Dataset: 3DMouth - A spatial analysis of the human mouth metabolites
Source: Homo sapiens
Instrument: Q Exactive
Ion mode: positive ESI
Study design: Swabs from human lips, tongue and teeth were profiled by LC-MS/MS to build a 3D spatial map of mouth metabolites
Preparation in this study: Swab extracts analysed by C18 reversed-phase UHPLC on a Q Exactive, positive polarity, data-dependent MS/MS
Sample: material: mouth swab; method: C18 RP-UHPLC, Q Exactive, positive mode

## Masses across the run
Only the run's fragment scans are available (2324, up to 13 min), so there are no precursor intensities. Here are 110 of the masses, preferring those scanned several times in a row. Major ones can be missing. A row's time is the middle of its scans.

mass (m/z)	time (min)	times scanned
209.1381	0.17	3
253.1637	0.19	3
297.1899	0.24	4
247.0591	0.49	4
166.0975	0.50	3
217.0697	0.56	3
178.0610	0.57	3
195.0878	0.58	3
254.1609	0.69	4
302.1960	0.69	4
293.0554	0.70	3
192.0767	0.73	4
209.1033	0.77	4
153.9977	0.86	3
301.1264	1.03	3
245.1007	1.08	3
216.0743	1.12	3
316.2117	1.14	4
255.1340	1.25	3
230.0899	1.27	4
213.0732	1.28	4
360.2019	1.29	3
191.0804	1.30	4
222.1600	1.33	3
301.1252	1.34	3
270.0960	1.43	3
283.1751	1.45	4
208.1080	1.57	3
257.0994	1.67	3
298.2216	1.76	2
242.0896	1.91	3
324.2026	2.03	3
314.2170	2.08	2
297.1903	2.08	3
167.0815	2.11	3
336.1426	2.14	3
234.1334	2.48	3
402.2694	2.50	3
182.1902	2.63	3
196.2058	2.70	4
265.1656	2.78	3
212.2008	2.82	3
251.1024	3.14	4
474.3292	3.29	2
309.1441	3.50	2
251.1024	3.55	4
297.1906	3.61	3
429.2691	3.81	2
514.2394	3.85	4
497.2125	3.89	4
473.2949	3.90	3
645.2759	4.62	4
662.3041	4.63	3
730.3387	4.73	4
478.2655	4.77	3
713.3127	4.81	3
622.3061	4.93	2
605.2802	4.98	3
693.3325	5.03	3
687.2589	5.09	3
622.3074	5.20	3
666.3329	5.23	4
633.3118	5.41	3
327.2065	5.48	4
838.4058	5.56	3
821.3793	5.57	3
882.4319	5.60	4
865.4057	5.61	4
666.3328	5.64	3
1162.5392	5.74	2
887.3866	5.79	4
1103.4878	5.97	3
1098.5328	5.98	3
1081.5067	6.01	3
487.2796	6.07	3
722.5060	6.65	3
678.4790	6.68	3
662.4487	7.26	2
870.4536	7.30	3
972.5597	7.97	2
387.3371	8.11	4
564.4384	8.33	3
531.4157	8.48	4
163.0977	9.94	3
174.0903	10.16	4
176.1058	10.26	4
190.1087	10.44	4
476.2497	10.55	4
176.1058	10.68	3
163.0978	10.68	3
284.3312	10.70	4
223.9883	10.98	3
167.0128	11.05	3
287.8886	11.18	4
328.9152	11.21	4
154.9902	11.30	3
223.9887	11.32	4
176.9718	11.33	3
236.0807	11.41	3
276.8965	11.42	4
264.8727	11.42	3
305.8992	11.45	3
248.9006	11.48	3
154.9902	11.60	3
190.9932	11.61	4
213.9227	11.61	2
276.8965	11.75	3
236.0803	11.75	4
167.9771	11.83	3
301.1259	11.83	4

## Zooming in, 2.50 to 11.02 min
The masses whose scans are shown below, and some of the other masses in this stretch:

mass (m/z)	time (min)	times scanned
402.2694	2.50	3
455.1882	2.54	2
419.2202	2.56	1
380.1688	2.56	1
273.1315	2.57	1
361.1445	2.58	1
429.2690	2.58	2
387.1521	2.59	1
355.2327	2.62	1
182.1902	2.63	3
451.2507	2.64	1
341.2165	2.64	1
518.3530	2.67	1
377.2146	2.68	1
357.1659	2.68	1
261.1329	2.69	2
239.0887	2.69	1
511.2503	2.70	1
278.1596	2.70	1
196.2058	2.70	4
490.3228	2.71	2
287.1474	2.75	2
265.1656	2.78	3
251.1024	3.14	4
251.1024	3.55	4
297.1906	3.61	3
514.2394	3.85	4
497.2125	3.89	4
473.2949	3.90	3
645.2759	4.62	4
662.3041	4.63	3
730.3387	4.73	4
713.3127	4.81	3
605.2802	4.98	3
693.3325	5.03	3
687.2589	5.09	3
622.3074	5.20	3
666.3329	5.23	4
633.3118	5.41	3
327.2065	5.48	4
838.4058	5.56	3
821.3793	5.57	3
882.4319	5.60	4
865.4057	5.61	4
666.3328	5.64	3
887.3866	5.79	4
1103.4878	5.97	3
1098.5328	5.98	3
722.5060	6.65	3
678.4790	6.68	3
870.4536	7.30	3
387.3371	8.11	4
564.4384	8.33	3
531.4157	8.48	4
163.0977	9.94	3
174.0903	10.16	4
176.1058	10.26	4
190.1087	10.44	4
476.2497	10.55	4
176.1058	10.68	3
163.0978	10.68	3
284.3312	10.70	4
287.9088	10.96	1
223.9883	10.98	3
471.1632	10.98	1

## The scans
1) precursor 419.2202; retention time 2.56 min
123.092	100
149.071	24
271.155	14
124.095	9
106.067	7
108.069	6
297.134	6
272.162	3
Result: [M+H]+ of C23H26N6O2; a weak lead is Cc1ccc(NC(=O)NC(C)c2ccccn2)cc1NC(=O)NC(C)c1ccccn1 or something close to it. Confidence 0.51. Class: Benzene and substituted derivatives.
Annotated peaks: 297.134 C16H17N4O2+ | 271.155 C15H19N4O+ | 149.071 C8H9N2O+ | 123.092 C7H11N2+ | 106.067 C7H8N+

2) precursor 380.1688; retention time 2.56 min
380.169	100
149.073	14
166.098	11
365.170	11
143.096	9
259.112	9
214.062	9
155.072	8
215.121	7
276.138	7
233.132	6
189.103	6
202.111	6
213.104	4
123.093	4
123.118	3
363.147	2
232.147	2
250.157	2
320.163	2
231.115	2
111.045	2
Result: Likely formula C18H23N5O3 ([M+Na]+, ion C18H23N5NaO3+). Another ion of the same compound would help confirm this. Confidence 0.80.
Annotated peaks: 380.169 precursor | 363.147 C18H20N4NaO3+ | 213.104 C13H13N2O+ | 189.103 C11H13N2O+ | 166.098 C8H12N3O+ | 149.073 C8H9N2O+ | 123.118 C9H15+ | 123.093 C7H11N2+ | 111.045 C6H7O2+

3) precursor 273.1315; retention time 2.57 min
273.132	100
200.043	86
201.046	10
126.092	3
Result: Likely formula C12H18N4O2 ([M+Na]+, ion C12H18N4NaO2+). Confidence 0.90. Class: Benzene and substituted derivatives. Another ion of the same compound would help confirm this.
Annotated peaks: 273.132 precursor | 200.043 C8H7N3NaO2+

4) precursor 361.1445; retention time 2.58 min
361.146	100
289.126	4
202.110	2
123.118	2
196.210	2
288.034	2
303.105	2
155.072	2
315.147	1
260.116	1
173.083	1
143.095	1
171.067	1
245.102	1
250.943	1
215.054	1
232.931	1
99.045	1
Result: Likely formula C14H26O9 ([M+Na]+, ion C14H26NaO9+). This scan alone may not settle the call. Confidence 0.70.
Annotated peaks: 361.146 precursor | 289.126 C11H22NaO7+ | 215.054 C7H12NaO6+ | 173.083 C8H13O4+ | 171.067 C8H11O4+ | 123.118 C9H15+ | 99.045 C5H7O2+
Possible structures for C14H26O9 [M+Na]+ (probability): 0.29 O=C(O)CCOCCOCCOCCOCCOCCC(=O)O | 0.71 other

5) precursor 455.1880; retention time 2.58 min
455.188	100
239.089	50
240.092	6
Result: Best ion formula, uncertain: C20H32NaO10+. Another ion of the same compound would help confirm this. Confidence 0.72.
Annotated peaks: 455.188 precursor | 239.089 C10H16NaO5+

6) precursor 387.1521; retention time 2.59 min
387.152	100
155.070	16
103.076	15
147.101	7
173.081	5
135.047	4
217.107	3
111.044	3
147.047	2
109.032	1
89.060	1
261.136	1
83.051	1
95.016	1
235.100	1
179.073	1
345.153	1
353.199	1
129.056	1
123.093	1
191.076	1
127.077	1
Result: Best ion formula, uncertain: C18H24N2NaO6+. Another ion of the same compound would help confirm this. Confidence 0.87.
Annotated peaks: 387.152 precursor | 173.081 C8H13O4+ | 147.101 C7H15O3+ | 129.056 C6H9O3+ | 123.093 C7H11N2+ | 111.044 C6H7O2+ | 103.076 C5H11O2+ | 89.060 C4H9O2+ | 83.051 C5H7O+

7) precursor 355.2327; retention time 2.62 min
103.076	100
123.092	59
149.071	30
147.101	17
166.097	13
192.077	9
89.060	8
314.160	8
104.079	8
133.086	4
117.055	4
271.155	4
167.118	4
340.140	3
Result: Tentatively COCCOCCOCCOCCOCCOCCOCCOC (C16H34O8, [M+H]+). Confidence 0.67.
Annotated peaks: 147.101 C7H15O3+ | 117.055 C5H9O3+ | 103.076 C5H11O2+ | 89.060 C4H9O2+
Possible structures for C16H34O8 [M+H]+ (probability): 0.67 COCCOCCOCCOCCOCCOCCOCCOC | 0.33 other

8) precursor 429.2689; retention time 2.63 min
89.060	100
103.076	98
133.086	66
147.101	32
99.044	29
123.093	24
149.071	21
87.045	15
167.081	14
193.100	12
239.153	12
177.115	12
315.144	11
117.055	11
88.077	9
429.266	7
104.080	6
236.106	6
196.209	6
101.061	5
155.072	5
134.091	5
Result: [M+H]+ of C19H40O10; a weak lead is nonaethylene glycol monomethyl ether, COCCOCCOCCOCCOCCOCCOCCOCCOCCO or something close to it. Confidence 0.50.
Annotated peaks: 429.266 precursor | 193.100 C15H13+ | 147.101 C7H15O3+ | 117.055 C5H9O3+ | 103.076 C5H11O2+ | 101.061 C5H9O2+ | 99.044 C5H7O2+ | 89.060 C4H9O2+ | 87.045 C4H7O2+
Possible structures for C19H40O10 [M+H]+ (probability): 0.34 nonaethylene glycol monomethyl ether, COCCOCCOCCOCCOCCOCCOCCOCCOCCO | 0.66 other

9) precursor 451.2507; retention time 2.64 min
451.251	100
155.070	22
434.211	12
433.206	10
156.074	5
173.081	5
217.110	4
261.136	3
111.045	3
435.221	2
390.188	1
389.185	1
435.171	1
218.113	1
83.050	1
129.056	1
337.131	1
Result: Elutes with scan 8, and the two masses fit one molecule, C19H40O10, as [M+H]+ there and [M+Na]+ here. So this ion is probably C19H40NaO10+.

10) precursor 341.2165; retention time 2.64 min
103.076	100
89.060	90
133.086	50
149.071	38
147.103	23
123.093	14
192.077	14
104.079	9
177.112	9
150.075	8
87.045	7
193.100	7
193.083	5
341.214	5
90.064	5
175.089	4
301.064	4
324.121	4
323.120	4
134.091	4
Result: Likely formula C15H32O8 ([M+H]+, ion C15H33O8+). Confidence 1.00. Class: Organooxygen compounds.
Annotated peaks: 177.112 C8H17O4+ | 147.103 C7H15O3+ | 103.076 C5H11O2+ | 89.060 C4H9O2+ | 87.045 C4H7O2+
Possible structures for C15H32O8 [M+H]+ (probability): 0.27 COCCOCCOCCOCCOCCOCCOCCO | 0.73 other

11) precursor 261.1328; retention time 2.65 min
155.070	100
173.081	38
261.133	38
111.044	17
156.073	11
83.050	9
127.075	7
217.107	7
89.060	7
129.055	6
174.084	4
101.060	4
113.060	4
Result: Reads as magnesium adduct ion (MgC12H19N3O2+). Confidence 0.65.

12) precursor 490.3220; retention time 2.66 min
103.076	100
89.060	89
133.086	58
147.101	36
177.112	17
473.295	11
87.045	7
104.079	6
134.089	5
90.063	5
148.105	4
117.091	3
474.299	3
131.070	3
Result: [M+NH4]+ of C21H44O11, probably COCCOCCOCCOCCOCCOCCOCCOCCOCCOCCO. Confidence 0.75. Class: Organooxygen compounds.
Annotated peaks: 473.295 C21H45O11+ | 177.112 C8H17O4+ | 147.101 C7H15O3+ (piece *CCOCCOCCOC) | 103.076 C5H11O2+ (piece *CCOCCOC) | 89.060 C4H9O2+ | 87.045 C4H7O2+
Possible structures for C21H44O11 [M+NH4]+ (probability): 0.75 COCCOCCOCCOCCOCCOCCOCCOCCOCCOCCO | 0.25 other

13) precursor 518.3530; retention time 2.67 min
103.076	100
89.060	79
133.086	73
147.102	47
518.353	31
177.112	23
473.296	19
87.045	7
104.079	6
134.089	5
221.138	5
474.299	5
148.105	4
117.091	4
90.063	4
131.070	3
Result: Losses from the precursor: C2H7N to 473.296. Fragments with one fitting formula: 89.060 C4H9O2+, 87.045 C4H7O2+. Often a marker: 89.060 (polyethylene glycol unit); isomers are possible. No confident formula. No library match.

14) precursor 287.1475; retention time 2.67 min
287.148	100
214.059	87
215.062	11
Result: Best ion formula, uncertain: C13H20N4NaO2+. Another ion of the same compound would help confirm this. Confidence 0.73.
Annotated peaks: 287.148 precursor | 214.059 C9H9N3NaO2+

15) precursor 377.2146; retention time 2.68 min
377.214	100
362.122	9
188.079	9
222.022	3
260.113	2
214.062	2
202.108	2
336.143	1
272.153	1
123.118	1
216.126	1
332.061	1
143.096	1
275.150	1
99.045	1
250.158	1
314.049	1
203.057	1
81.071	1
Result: Appears at about the same time as scan 7, and the two masses fit one molecule, C16H34O8, as [M+H]+ there and [M+Na]+ here. So this ion is probably C16H34NaO8+.

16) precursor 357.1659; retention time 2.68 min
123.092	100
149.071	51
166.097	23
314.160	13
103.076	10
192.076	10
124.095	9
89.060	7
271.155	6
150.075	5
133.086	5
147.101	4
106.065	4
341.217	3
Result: Best ion formula, uncertain: C17H21N6O3+. Confidence 0.53.
Annotated peaks: 314.160 C16H20N5O2+ | 192.076 C9H10N3O2+ | 166.097 C8H12N3O+ | 149.071 C8H9N2O+ | 123.092 C7H11N2+ | 103.076 C5H11O2+

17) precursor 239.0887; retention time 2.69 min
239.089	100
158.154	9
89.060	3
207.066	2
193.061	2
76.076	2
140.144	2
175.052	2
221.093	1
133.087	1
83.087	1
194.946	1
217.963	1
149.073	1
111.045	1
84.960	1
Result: Fragments with one fitting formula: 89.060 C4H9O2+, 83.087 C6H11+, 76.076 C3H10NO+. Often a marker: 89.060 (polyethylene glycol unit); isomers are possible. No confident formula. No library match.

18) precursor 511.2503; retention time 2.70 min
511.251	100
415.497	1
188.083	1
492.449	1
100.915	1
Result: Elutes with scan 12, and the two masses fit one molecule, C21H44O11, as [M+NH4]+ there and [M+K]+ here. So this ion is probably C21H44KO11+.

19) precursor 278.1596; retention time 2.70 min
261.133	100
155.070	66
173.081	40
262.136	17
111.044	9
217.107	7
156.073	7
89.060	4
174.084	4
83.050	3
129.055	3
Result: Tentatively 1,4,7,10-tetraoxacyclohexadecane-11,16-dione, O=C1CCCCC(=O)OCCOCCOCCO1 (C12H20O6, [M+NH4]+). Confidence 0.61.
Annotated peaks: 261.133 C12H21O6+ | 217.107 C10H17O5+ | 173.081 C8H13O4+ | 111.044 C6H7O2+ | 89.060 C4H9O2+
Possible structures for C12H20O6 [M+NH4]+ (probability): 0.61 1,4,7,10-tetraoxacyclohexadecane-11,16-dione, O=C1CCCCC(=O)OCCOCCOCCO1 | 0.39 other

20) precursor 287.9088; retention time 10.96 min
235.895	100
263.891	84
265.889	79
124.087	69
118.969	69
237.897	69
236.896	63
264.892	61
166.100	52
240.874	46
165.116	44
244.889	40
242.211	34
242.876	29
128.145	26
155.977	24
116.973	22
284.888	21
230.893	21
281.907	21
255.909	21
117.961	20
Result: Likely inorganic or metal-containing ion. Confidence 0.80.

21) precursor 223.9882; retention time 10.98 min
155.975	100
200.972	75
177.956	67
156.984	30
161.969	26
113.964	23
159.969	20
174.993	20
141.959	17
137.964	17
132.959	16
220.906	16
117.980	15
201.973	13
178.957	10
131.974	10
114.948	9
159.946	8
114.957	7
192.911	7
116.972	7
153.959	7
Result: Likely inorganic or metal-containing ion. Confidence 0.80.

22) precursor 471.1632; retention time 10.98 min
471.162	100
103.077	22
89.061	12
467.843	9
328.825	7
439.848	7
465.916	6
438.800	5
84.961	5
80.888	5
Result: The ion is C20H32KO10+. Another ion of the same compound would help confirm this.

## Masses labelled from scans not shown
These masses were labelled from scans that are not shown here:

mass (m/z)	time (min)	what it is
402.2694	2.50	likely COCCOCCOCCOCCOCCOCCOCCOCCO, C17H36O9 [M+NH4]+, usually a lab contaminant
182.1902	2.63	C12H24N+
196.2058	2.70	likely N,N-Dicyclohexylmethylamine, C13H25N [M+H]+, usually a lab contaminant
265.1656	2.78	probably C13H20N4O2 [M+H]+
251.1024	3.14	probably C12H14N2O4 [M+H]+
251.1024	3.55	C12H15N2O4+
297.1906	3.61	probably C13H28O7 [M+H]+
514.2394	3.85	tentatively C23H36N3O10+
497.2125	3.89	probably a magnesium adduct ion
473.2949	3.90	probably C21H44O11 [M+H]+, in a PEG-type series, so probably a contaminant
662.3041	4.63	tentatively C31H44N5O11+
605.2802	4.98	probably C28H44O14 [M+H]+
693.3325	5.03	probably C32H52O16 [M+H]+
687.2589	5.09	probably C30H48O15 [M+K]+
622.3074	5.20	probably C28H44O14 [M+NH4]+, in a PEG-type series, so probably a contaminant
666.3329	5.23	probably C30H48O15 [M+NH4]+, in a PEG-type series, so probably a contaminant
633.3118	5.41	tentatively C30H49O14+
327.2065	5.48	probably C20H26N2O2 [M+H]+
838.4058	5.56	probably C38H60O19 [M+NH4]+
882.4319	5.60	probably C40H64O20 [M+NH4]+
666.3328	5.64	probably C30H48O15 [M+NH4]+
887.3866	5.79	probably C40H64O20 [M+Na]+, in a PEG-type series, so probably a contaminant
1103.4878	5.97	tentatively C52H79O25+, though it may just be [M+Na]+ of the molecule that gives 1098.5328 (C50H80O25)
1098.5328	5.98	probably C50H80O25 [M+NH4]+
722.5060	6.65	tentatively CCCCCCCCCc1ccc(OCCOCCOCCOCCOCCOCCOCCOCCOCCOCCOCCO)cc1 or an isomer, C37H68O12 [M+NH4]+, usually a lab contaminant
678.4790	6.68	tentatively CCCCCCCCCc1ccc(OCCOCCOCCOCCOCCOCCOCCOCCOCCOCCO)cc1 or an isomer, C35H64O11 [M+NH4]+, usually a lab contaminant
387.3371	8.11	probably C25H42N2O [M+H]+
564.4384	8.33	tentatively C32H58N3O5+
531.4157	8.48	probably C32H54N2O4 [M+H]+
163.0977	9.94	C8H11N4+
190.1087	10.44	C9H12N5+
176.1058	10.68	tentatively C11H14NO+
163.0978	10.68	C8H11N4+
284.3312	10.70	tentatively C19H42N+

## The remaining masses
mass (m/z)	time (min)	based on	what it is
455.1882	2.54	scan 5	tentatively C20H32NaO10+
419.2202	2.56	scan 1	tentatively Cc1ccc(NC(=O)NC(C)c2ccccn2)cc1NC(=O)NC(C)c1ccccn1 or an isomer, C23H26N6O2 [M+H]+
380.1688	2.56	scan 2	probably C18H23N5O3 [M+Na]+
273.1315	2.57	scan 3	probably C12H18N4O2 [M+Na]+
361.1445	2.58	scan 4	probably C14H26O9 [M+Na]+
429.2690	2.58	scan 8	tentatively nonaethylene glycol monomethyl ether or an isomer, C19H40O10 [M+H]+, usually a lab contaminant
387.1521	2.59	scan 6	tentatively C18H24N2NaO6+
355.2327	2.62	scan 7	tentatively COCCOCCOCCOCCOCCOCCOCCOC, C16H34O8 [M+H]+, usually a lab contaminant
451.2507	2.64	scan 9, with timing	probably [M+Na]+ of the molecule that gives 429.2690 (tentatively nonaethylene glycol monomethyl ether or an isomer), usually a lab contaminant
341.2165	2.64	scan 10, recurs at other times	probably C15H32O8 [M+H]+ (perhaps background, or a peak's tail)
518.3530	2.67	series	probably a PEG-type polymer or detergent, in a series with steps of C2H4O
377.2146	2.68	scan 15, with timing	probably [M+Na]+ of the molecule that gives 355.2327 (tentatively COCCOCCOCCOCCOCCOCCOCCOC), usually a lab contaminant
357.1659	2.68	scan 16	tentatively C17H21N6O3+
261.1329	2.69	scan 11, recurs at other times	probably a magnesium adduct ion (perhaps background, or a peak's tail)
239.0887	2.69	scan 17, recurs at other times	unknown (perhaps background, or a peak's tail)
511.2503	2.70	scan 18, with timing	probably [M+K]+ of the molecule that gives 490.3228 (likely COCCOCCOCCOCCOCCOCCOCCOCCOCCOCCO), usually a lab contaminant
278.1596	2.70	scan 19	tentatively 1,4,7,10-tetraoxacyclohexadecane-11,16-dione, C12H20O6 [M+NH4]+, usually a lab contaminant
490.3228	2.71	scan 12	likely COCCOCCOCCOCCOCCOCCOCCOCCOCCOCCO, C21H44O11 [M+NH4]+, usually a lab contaminant
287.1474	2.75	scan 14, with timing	probably [M+Na]+ of the molecule that gives 265.1656 (C13H20N4O2)
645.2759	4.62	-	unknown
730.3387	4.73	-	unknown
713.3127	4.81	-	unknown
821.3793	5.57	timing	probably [M+H]+ of the molecule that gives 838.4058 (C38H60O19)
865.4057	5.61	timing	probably [M+H]+ of the molecule that gives 882.4319 (C40H64O20)
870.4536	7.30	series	probably a PEG-type polymer or detergent, in a series with steps of C2H4O
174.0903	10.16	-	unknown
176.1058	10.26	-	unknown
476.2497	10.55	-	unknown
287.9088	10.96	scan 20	probably an inorganic or metal-containing ion
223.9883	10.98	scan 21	probably an inorganic or metal-containing ion
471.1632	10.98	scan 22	probably C20H32KO10+

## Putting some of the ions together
- At 2.58 min, 2 masses probably come from one molecule, tentatively nonaethylene glycol monomethyl ether or an isomer (C19H40O10), usually a lab contaminant: 429.2690 [M+H]+ and 451.2507 [M+Na]+.
- At 2.62 min, 2 masses probably come from one molecule, tentatively COCCOCCOCCOCCOCCOCCOCCOC (C16H34O8), usually a lab contaminant: 355.2327 [M+H]+ and 377.2146 [M+Na]+.
- At 2.71 min, 2 masses probably come from one molecule, likely COCCOCCOCCOCCOCCOCCOCCOCCOCCOCCO (C21H44O11), usually a lab contaminant: 490.3228 [M+NH4]+ and 511.2503 [M+K]+.
- At 2.78 min, 2 masses probably come from one molecule, C13H20N4O2: 265.1656 [M+H]+ and 287.1474 [M+Na]+.
- At 5.56 min, 2 masses probably come from one molecule, C38H60O19: 838.4058 [M+NH4]+ and 821.3793 [M+H]+.
- At 5.60 min, 2 masses probably come from one molecule, C40H64O20: 882.4319 [M+NH4]+ and 865.4057 [M+H]+.